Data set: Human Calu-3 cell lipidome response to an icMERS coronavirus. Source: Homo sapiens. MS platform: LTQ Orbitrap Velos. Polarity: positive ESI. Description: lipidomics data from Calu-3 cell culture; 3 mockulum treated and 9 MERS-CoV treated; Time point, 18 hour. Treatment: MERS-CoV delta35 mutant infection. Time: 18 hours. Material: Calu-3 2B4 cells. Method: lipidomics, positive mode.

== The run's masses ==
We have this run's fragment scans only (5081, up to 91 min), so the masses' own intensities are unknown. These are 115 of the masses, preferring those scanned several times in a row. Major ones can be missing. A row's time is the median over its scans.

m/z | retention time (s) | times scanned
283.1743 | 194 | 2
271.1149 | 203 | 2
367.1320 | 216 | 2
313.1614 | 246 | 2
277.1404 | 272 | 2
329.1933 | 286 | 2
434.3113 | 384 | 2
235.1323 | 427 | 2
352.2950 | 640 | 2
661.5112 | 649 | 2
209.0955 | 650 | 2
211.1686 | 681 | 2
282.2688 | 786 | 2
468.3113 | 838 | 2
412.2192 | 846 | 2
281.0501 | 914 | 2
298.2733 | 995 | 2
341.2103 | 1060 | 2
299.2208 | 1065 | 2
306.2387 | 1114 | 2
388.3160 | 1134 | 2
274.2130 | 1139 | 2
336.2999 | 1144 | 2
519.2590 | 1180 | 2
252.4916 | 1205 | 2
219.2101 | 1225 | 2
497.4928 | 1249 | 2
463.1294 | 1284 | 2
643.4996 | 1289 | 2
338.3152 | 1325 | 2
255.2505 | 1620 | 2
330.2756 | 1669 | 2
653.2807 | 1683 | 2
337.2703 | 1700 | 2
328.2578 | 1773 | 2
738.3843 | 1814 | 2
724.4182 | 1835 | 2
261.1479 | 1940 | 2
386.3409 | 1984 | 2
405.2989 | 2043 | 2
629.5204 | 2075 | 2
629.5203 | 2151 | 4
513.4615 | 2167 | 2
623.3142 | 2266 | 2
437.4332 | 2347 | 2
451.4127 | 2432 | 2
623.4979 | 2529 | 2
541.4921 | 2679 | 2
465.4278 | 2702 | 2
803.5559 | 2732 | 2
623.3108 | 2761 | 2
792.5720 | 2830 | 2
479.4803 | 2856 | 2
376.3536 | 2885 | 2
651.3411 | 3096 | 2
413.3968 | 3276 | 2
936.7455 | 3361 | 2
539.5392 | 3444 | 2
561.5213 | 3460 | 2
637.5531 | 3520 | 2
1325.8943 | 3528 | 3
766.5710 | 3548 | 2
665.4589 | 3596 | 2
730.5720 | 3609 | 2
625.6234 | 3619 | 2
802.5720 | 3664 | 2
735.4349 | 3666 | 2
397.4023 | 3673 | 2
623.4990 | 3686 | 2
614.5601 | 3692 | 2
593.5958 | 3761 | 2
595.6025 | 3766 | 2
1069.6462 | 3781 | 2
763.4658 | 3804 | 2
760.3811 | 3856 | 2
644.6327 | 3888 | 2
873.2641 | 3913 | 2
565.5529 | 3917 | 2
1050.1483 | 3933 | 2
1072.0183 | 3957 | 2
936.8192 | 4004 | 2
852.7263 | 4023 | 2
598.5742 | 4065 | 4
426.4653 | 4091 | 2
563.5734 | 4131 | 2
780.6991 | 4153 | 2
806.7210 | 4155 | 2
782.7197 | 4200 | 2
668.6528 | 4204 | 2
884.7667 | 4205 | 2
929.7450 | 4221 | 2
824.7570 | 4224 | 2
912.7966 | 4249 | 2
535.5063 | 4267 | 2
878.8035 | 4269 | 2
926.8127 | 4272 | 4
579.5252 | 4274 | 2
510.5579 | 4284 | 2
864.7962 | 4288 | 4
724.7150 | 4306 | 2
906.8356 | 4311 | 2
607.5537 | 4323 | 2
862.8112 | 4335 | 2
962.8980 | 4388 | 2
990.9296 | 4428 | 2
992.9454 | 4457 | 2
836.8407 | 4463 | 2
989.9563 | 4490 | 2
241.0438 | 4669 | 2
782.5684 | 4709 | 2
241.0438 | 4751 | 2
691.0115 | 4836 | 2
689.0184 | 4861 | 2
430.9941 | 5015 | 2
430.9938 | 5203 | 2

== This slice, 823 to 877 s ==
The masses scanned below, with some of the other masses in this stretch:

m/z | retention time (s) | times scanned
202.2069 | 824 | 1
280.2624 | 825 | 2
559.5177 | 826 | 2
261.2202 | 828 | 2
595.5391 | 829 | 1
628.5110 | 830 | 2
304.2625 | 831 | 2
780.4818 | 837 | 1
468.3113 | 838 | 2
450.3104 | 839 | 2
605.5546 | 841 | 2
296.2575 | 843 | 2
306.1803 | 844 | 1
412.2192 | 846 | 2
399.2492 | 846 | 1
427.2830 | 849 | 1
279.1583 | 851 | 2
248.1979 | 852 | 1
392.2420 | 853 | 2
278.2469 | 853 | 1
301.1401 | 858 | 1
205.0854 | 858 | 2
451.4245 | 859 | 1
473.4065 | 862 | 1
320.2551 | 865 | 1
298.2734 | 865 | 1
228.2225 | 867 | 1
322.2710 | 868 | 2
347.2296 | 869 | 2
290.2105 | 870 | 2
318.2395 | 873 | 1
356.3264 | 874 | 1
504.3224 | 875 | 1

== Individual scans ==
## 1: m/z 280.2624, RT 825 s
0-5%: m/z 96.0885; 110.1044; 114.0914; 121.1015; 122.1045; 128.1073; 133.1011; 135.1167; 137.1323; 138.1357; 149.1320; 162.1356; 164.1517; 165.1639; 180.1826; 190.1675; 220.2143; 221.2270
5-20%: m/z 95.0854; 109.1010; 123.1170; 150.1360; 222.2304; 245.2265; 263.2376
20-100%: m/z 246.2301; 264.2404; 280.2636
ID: Ion formula C18H34NO+; adduct and structure open. This scan alone may not settle the call. Much of the strong signal is not assigned to this ion.

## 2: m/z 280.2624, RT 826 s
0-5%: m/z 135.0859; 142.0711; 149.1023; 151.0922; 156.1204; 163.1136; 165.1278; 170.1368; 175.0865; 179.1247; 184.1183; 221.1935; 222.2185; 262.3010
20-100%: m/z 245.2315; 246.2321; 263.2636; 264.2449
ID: Best ion formula, uncertain: C18H34NO+. Much of the strong signal is not assigned to this ion.

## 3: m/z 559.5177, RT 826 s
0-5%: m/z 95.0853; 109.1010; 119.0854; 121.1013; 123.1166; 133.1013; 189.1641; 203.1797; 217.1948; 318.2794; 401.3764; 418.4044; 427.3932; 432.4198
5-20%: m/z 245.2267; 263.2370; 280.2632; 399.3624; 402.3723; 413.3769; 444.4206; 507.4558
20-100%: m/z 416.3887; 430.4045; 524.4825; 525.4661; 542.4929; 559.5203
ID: Best ion formula, uncertain: C36H67N2O2+.
Peak assignments: m/z 559.5203 C36H67N2O2+ (precursor); m/z 542.4929 C36H64NO2+ (loss of NH3); m/z 524.4825 C36H62NO+ (loss of H2O + NH3); m/z 444.4206 C30H54NO+ (loss of C6H13NO); m/z 430.4045 C29H52NO+ (loss of C7H15NO); m/z 418.4044 C28H52NO+ (loss of C8H15NO); m/z 416.3887 C28H50NO+ (loss of C8H17NO); m/z 413.3769 C29H49O+ (loss of C7H18N2O); m/z 402.3723 C27H48NO+ (loss of C9H19NO); m/z 399.3624 C28H47O+ (loss of C8H20N2O); m/z 280.2632 C18H34NO+; m/z 263.2370 C18H31O+; m/z 245.2267 C18H29+; m/z 217.1948 C16H25+; m/z 133.1013 C10H13+; m/z 121.1013 C9H13+; m/z 119.0854 C9H11+; m/z 109.1010 C8H13+; m/z 95.0853 C7H11+

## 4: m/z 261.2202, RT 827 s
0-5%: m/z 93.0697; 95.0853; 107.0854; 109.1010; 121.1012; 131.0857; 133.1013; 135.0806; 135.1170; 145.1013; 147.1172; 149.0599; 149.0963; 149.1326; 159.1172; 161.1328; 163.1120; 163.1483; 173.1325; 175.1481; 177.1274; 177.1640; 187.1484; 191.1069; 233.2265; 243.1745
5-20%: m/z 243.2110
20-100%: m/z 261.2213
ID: Ion formula C18H29O+; adduct and structure open.
Peak assignments: m/z 261.2213 C18H29O+ (precursor); m/z 243.2110 C18H27+ (loss of H2O); m/z 233.2265 C17H29+ (loss of CO); m/z 187.1484 C14H19+ (loss of C4H10O); m/z 177.1640 C13H21+ (loss of C5H8O); m/z 177.1274 C12H17O+ (loss of C6H12); m/z 175.1481 C13H19+ (loss of C5H10O); m/z 173.1325 C13H17+ (loss of C5H12O); m/z 163.1483 C12H19+ (loss of C6H10O); m/z 163.1120 C11H15O+ (loss of C7H14); m/z 161.1328 C12H17+ (loss of C6H12O); m/z 159.1172 C12H15+ (loss of C6H14O); m/z 149.1326 C11H17+ (loss of C7H12O); m/z 149.0963 C10H13O+ (loss of C8H16); m/z 147.1172 C11H15+ (loss of C7H14O); m/z 145.1013 C11H13+ (loss of C7H16O); m/z 135.1170 C10H15+ (loss of C8H14O); m/z 135.0806 C9H11O+ (loss of C9H18); m/z 133.1013 C10H13+ (loss of C8H16O); m/z 131.0857 C10H11+ (loss of C8H18O); m/z 121.1012 C9H13+ (loss of C9H16O); m/z 109.1010 C8H13+ (loss of C10H16O); m/z 107.0854 C8H11+ (loss of C10H18O); m/z 95.0853 C7H11+ (loss of C11H18O); m/z 93.0697 C7H9+ (loss of C11H20O)

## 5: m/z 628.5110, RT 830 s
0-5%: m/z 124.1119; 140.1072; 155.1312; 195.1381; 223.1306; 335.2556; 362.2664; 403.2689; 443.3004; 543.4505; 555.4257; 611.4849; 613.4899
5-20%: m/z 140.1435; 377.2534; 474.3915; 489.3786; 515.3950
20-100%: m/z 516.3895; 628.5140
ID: Tentative formulas, best first: C36H70NO7+ 0.56. Under C36H70NO7+: assigned product ions: 555.4257 C32H59O7+, 516.3895 C28H54NO7+, 515.3950 C29H55O7+, 489.3786 C27H53O7+, 443.3004 C24H43O7+, 403.2689 C21H39O7+, 377.2534 C19H37O7+, 195.1381 C12H19O2+.

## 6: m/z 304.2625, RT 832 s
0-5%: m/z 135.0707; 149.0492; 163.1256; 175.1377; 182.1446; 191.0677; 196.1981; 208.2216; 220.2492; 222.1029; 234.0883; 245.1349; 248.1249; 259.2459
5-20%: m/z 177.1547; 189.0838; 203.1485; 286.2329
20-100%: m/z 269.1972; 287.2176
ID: Best ion formula, uncertain: C20H34NO+. Much of the strong signal is not assigned to this ion.

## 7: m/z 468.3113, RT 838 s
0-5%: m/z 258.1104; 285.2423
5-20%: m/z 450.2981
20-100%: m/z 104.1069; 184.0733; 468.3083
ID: Tentative formulas, best first: C26H46NO4S+ 0.72. If right, neutral C26H45NO4S, [M+H]+. Fragments with one fitting formula: 104.1069 C5H14NO+. Commonly read as 104.1069 (choline), though other structures fit.

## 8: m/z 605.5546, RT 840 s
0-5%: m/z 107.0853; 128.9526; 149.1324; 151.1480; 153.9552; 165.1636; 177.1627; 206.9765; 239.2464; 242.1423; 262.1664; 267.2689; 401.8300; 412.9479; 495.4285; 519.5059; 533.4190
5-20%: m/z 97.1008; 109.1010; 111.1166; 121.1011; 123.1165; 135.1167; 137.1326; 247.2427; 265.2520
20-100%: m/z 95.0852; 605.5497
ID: Fragments with one fitting formula: 165.1636 C12H21+, 151.1480 C11H19+, 149.1324 C11H17+, 137.1326 C10H17+, 135.1167 C10H15+, 123.1165 C9H15+, 121.1011 C9H13+, 111.1166 C8H15+, 109.1010 C8H13+, 107.0853 C8H11+, 97.1008 C7H13+, 95.0852 C7H11+.

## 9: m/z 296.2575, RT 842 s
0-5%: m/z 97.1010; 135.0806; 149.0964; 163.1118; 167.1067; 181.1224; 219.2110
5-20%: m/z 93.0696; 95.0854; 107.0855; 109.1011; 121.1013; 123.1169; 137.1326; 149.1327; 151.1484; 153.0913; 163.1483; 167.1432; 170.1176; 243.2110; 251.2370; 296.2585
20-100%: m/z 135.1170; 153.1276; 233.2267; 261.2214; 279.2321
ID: Ion formula C18H34NO2+; adduct and structure open.
Peak assignments: m/z 296.2585 C18H34NO2+ (precursor); m/z 279.2321 C18H31O2+ (loss of NH3); m/z 261.2214 C18H29O+ (loss of H2O + NH3); m/z 251.2370 C17H31O+ (loss of CH3NO); m/z 243.2110 C18H27+ (loss of 2 H2O + NH3); m/z 233.2267 C17H29+ (loss of CH5NO2); m/z 219.2110 C16H27+ (loss of C2H7NO2); m/z 181.1224 C11H17O2+ (loss of C7H17N); m/z 170.1176 C9H16NO2+ (loss of C9H18); m/z 167.1432 C11H19O+ (loss of C7H15NO); m/z 167.1067 C10H15O2+ (loss of C8H19N); m/z 163.1483 C12H19+ (loss of C6H15NO2); m/z 153.1276 C10H17O+ (loss of C8H17NO); m/z 153.0913 C9H13O2+ (loss of C9H21N); m/z 151.1484 C11H19+ (loss of C7H15NO2); m/z 149.1327 C11H17+ (loss of C7H17NO2); m/z 149.0964 C10H13O+; m/z 137.1326 C10H17+ (loss of C8H17NO2); m/z 135.1170 C10H15+ (loss of C8H19NO2); m/z 135.0806 C9H11O+; m/z 123.1169 C9H15+ (loss of C9H19NO2); m/z 121.1013 C9H13+ (loss of C9H21NO2); m/z 109.1011 C8H13+ (loss of C10H21NO2); m/z 107.0855 C8H11+ (loss of C10H23NO2); m/z 97.1010 C7H13+ (loss of C11H21NO2); m/z 95.0854 C7H11+; m/z 93.0696 C7H9+

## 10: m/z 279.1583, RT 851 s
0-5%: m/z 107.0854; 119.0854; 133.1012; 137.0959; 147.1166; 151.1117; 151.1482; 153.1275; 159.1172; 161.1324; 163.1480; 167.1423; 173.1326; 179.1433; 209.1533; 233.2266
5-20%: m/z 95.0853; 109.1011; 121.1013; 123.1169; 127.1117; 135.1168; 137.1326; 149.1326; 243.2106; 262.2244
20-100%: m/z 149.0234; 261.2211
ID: Ion C16H23O4+, likely [M+H]+ of C16H22O4; structure open. Class: Benzene and substituted derivatives.
Peak assignments: m/z 173.1326 C13H17+ (loss of C3H6O4); m/z 151.1482 C11H19+ (loss of C5H4O4); m/z 149.1326 C11H17+ (loss of C5H6O4); m/z 149.0234 C8H5O3+ (loss of C8H18O); m/z 137.1326 C10H17+ (loss of C6H6O4); m/z 135.1168 C10H15+ (loss of C6H8O4); m/z 133.1012 C10H13+ (loss of C6H10O4); m/z 127.1117 C8H15O+ (loss of C8H8O3); m/z 123.1169 C9H15+ (loss of C7H8O4); m/z 121.1013 C9H13+ (loss of C7H10O4); m/z 109.1011 C8H13+ (loss of C8H10O4); m/z 107.0854 C8H11+ (loss of C8H12O4); m/z 95.0853 C7H11+ (loss of C9H12O4)

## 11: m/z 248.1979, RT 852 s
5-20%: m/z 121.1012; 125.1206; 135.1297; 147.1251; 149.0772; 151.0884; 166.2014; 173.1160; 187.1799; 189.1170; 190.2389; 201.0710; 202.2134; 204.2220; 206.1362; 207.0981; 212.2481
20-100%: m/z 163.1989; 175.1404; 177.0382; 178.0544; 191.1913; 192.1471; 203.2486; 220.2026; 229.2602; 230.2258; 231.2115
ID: Best ion formula, uncertain: C14H27NNaO+. Another ion of the same compound would help confirm this. Much of the strong signal is not assigned to this ion.

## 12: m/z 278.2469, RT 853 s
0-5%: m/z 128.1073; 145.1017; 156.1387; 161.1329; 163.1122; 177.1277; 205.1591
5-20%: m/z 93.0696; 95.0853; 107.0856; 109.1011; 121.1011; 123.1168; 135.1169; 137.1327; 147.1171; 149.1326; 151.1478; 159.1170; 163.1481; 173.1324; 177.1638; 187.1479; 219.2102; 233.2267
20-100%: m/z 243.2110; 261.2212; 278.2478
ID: Ion formula C18H32NO+; adduct and structure open.
Peak assignments: m/z 278.2478 C18H32NO+ (precursor); m/z 261.2212 C18H29O+ (loss of NH3); m/z 243.2110 C18H27+ (loss of H2O + NH3); m/z 233.2267 C17H29+ (loss of CH3NO); m/z 219.2102 C16H27+ (loss of C2H5NO); m/z 177.1638 C13H21+ (loss of C5H11NO); m/z 177.1277 C12H17O+ (loss of C6H15N); m/z 163.1481 C12H19+ (loss of C6H13NO); m/z 163.1122 C11H15O+ (loss of C7H17N); m/z 161.1329 C12H17+ (loss of C6H15NO); m/z 151.1478 C11H19+ (loss of C7H13NO); m/z 149.1326 C11H17+ (loss of C7H15NO); m/z 147.1171 C11H15+ (loss of C7H17NO); m/z 145.1017 C11H13+; m/z 137.1327 C10H17+ (loss of C8H15NO); m/z 135.1169 C10H15+ (loss of C8H17NO); m/z 123.1168 C9H15+ (loss of C9H17NO); m/z 121.1011 C9H13+ (loss of C9H19NO); m/z 109.1011 C8H13+ (loss of C10H19NO); m/z 107.0856 C8H11+ (loss of C10H21NO); m/z 95.0853 C7H11+ (loss of C11H21NO); m/z 93.0696 C7H9+ (loss of C11H23NO)

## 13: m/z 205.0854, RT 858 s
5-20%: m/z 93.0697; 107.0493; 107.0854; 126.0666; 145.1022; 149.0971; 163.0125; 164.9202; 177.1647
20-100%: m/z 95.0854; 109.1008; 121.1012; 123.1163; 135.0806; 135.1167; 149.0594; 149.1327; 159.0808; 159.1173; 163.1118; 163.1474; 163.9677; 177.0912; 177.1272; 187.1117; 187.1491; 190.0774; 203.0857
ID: Ion formula C12H13O3+; adduct and structure open.

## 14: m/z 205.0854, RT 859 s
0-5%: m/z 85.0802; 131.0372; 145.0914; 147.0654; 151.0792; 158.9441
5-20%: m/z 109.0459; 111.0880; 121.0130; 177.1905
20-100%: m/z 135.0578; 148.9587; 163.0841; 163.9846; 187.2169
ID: Ion formula C12H13O3+; adduct and structure open. This scan alone may not settle the call. Much of the strong signal is not assigned to this ion.

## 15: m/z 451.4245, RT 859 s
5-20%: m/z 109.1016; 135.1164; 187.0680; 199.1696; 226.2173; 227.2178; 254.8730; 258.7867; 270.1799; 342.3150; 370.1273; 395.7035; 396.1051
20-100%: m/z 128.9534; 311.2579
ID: Best ion formula, uncertain: C28H55N2O2+. This scan alone may not settle the call. Much of the strong signal is not assigned to this ion.

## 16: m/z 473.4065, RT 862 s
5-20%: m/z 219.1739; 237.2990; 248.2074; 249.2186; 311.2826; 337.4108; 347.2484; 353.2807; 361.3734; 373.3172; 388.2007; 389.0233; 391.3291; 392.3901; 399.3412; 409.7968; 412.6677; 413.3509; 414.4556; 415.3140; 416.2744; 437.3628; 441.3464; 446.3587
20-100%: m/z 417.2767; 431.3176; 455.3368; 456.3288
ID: Best ion formula, uncertain: C28H54N2NaO2+. Another ion of the same compound would help confirm this. Much of the strong signal is not assigned to this ion.

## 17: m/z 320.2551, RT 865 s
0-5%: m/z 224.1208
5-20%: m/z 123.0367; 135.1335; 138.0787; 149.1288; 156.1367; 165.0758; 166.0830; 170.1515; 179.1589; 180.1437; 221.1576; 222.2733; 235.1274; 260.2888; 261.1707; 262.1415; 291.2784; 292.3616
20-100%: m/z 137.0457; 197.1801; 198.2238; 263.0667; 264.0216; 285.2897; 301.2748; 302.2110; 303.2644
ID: Ion formula C18H35NNaO2+; adduct and structure open. Another ion of the same compound would help confirm this.

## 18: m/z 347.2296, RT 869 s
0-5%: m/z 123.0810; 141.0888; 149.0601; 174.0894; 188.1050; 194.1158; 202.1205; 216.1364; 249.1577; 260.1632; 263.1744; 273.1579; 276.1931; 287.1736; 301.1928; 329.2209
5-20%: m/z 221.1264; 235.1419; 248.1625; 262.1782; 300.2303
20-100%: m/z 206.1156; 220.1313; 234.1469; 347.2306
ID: Best ion formula, uncertain: C18H32N2NaO3+.
Peak assignments: m/z 347.2306 C18H32N2NaO3+ (precursor); m/z 329.2209 C18H30N2NaO2+ (loss of H2O); m/z 287.1736 C15H24N2NaO2+ (loss of C3H8O); m/z 276.1931 C15H27NNaO2+ (loss of C3H5NO); m/z 273.1579 C14H22N2NaO2+ (loss of C4H10O); m/z 262.1782 C14H25NNaO2+ (loss of C4H7NO); m/z 248.1625 C13H23NNaO2+ (loss of C5H9NO); m/z 235.1419 C11H20N2NaO2+ (loss of C7H12O); m/z 234.1469 C12H21NNaO2+ (loss of C6H11NO); m/z 221.1264 C10H18N2NaO2+ (loss of C8H14O); m/z 220.1313 C11H19NNaO2+ (loss of C7H13NO); m/z 206.1156 C10H17NNaO2+ (loss of C8H15NO); m/z 202.1205 C11H17NNaO+ (loss of C7H15NO2); m/z 174.0894 C9H13NNaO+ (loss of C9H19NO2); m/z 149.0601 C9H9O2+

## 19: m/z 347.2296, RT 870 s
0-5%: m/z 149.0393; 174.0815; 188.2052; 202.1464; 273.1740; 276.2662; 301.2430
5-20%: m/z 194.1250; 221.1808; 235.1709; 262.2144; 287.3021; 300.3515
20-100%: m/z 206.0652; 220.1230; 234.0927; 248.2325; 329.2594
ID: Best ion formula, uncertain: C18H32N2NaO3+. Another ion of the same compound would help confirm this.

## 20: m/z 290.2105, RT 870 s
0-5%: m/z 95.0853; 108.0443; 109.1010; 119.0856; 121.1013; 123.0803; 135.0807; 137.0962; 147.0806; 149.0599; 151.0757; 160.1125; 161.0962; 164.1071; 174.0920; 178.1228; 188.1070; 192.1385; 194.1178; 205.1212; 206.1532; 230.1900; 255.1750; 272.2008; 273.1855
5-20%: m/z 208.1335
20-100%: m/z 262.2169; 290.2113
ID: Ion formula C18H28NO2+; adduct and structure open.
Peak assignments: m/z 290.2113 C18H28NO2+ (precursor); m/z 273.1855 C18H25O2+ (loss of NH3); m/z 272.2008 C18H26NO+ (loss of H2O); m/z 262.2169 C17H28NO+ (loss of CO); m/z 255.1750 C18H23O+ (loss of H2O + NH3); m/z 208.1335 C12H18NO2+ (loss of C6H10); m/z 194.1178 C11H16NO2+ (loss of C7H12); m/z 192.1385 C12H18NO+ (loss of C6H10O); m/z 188.1070 C12H14NO+ (loss of C6H14O); m/z 178.1228 C11H16NO+ (loss of C7H12O); m/z 164.1071 C10H14NO+ (loss of C8H14O); m/z 151.0757 C9H11O2+ (loss of C9H17N); m/z 149.0599 C9H9O2+ (loss of C9H19N); m/z 147.0806 C10H11O+ (loss of C8H17NO); m/z 137.0962 C9H13O+ (loss of C9H15NO); m/z 135.0807 C9H11O+ (loss of C9H17NO); m/z 123.0803 C8H11O+ (loss of C10H17NO); m/z 121.1013 C9H13+ (loss of C9H15NO2); m/z 119.0856 C9H11+ (loss of C9H17NO2); m/z 109.1010 C8H13+ (loss of C10H15NO2); m/z 108.0443 C6H6NO+ (loss of C12H22O); m/z 95.0853 C7H11+ (loss of C11H17NO2)

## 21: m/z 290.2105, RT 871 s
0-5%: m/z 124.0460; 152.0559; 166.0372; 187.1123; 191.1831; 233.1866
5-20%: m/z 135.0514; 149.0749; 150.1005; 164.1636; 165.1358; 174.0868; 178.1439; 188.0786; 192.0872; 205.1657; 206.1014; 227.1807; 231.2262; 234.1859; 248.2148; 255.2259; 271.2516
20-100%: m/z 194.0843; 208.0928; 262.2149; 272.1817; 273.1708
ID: Best ion formula, uncertain: C18H28NO2+. Much of the strong signal is not assigned to this ion.

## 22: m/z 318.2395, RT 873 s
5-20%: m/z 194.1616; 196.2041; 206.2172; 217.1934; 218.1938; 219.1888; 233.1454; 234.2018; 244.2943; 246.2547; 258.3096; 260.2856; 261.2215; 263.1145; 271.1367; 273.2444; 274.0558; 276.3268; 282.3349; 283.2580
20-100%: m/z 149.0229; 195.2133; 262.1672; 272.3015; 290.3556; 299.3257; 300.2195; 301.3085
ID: Ion formula C18H33NNaO2+; adduct and structure open. Another ion of the same compound would help confirm this.

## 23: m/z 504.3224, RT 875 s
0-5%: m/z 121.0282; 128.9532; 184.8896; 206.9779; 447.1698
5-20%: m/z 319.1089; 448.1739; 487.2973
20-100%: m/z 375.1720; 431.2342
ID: Best ion formula, uncertain: C29H47NO4P+.
Structure candidates for C29H43O4P [M+NH4]+, most likely first: 0.47 CC(C)(C)c1cc2c(c(C(C)(C)C)c1)OP(=O)(O)Oc1c(cc(C(C)(C)C)cc1C(C)(C)C)C2; 0.53 not listed
Peak assignments: m/z 487.2973 C29H44O4P+ (loss of NH3); m/z 431.2342 C25H36O4P+ (loss of C4H11N); m/z 375.1720 C21H28O4P+ (loss of C8H19N); m/z 319.1089 C17H20O4P+ (loss of C12H27N)

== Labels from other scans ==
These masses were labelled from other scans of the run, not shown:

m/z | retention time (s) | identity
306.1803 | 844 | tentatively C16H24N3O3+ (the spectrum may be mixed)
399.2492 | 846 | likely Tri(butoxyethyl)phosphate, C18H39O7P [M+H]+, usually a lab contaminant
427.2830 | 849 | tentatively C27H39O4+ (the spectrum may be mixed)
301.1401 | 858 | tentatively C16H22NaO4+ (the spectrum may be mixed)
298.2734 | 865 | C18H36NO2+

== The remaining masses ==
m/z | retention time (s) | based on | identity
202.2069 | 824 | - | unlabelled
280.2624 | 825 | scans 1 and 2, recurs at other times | probably C18H34NO+ (the spectrum may be mixed) (perhaps background, or a peak's tail)
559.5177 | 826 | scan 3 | tentatively C36H67N2O2+
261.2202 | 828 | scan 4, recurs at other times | C18H29O+ (perhaps background, or a peak's tail)
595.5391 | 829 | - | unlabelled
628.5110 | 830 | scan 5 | unlabelled
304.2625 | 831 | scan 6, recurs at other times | tentatively C20H34NO+ (the spectrum may be mixed) (perhaps background, or a peak's tail)
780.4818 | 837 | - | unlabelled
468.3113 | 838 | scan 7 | unlabelled
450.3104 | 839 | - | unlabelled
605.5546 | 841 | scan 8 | unlabelled
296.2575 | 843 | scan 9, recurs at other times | C18H34NO2+ (perhaps background, or a peak's tail)
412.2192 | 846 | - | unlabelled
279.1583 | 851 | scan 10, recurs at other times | probably C16H22O4 [M+H]+ (perhaps background, or a peak's tail)
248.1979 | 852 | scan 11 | tentatively C14H27NNaO+ (the spectrum may be mixed)
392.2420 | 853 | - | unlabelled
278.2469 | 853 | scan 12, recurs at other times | C18H32NO+ (perhaps background, or a peak's tail)
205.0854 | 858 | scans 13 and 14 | probably C12H13O3+
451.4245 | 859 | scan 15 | tentatively C28H55N2O2+ (the spectrum may be mixed)
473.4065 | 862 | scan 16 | tentatively C28H54N2NaO2+ (the spectrum may be mixed)
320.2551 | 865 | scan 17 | probably C18H35NNaO2+
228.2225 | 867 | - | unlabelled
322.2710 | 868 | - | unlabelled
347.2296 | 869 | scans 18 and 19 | tentatively C18H32N2NaO3+
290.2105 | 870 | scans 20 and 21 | C18H28NO2+
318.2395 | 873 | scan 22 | probably C18H33NNaO2+
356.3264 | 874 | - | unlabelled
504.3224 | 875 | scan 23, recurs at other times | tentatively C29H47NO4P+ (perhaps background, or a peak's tail)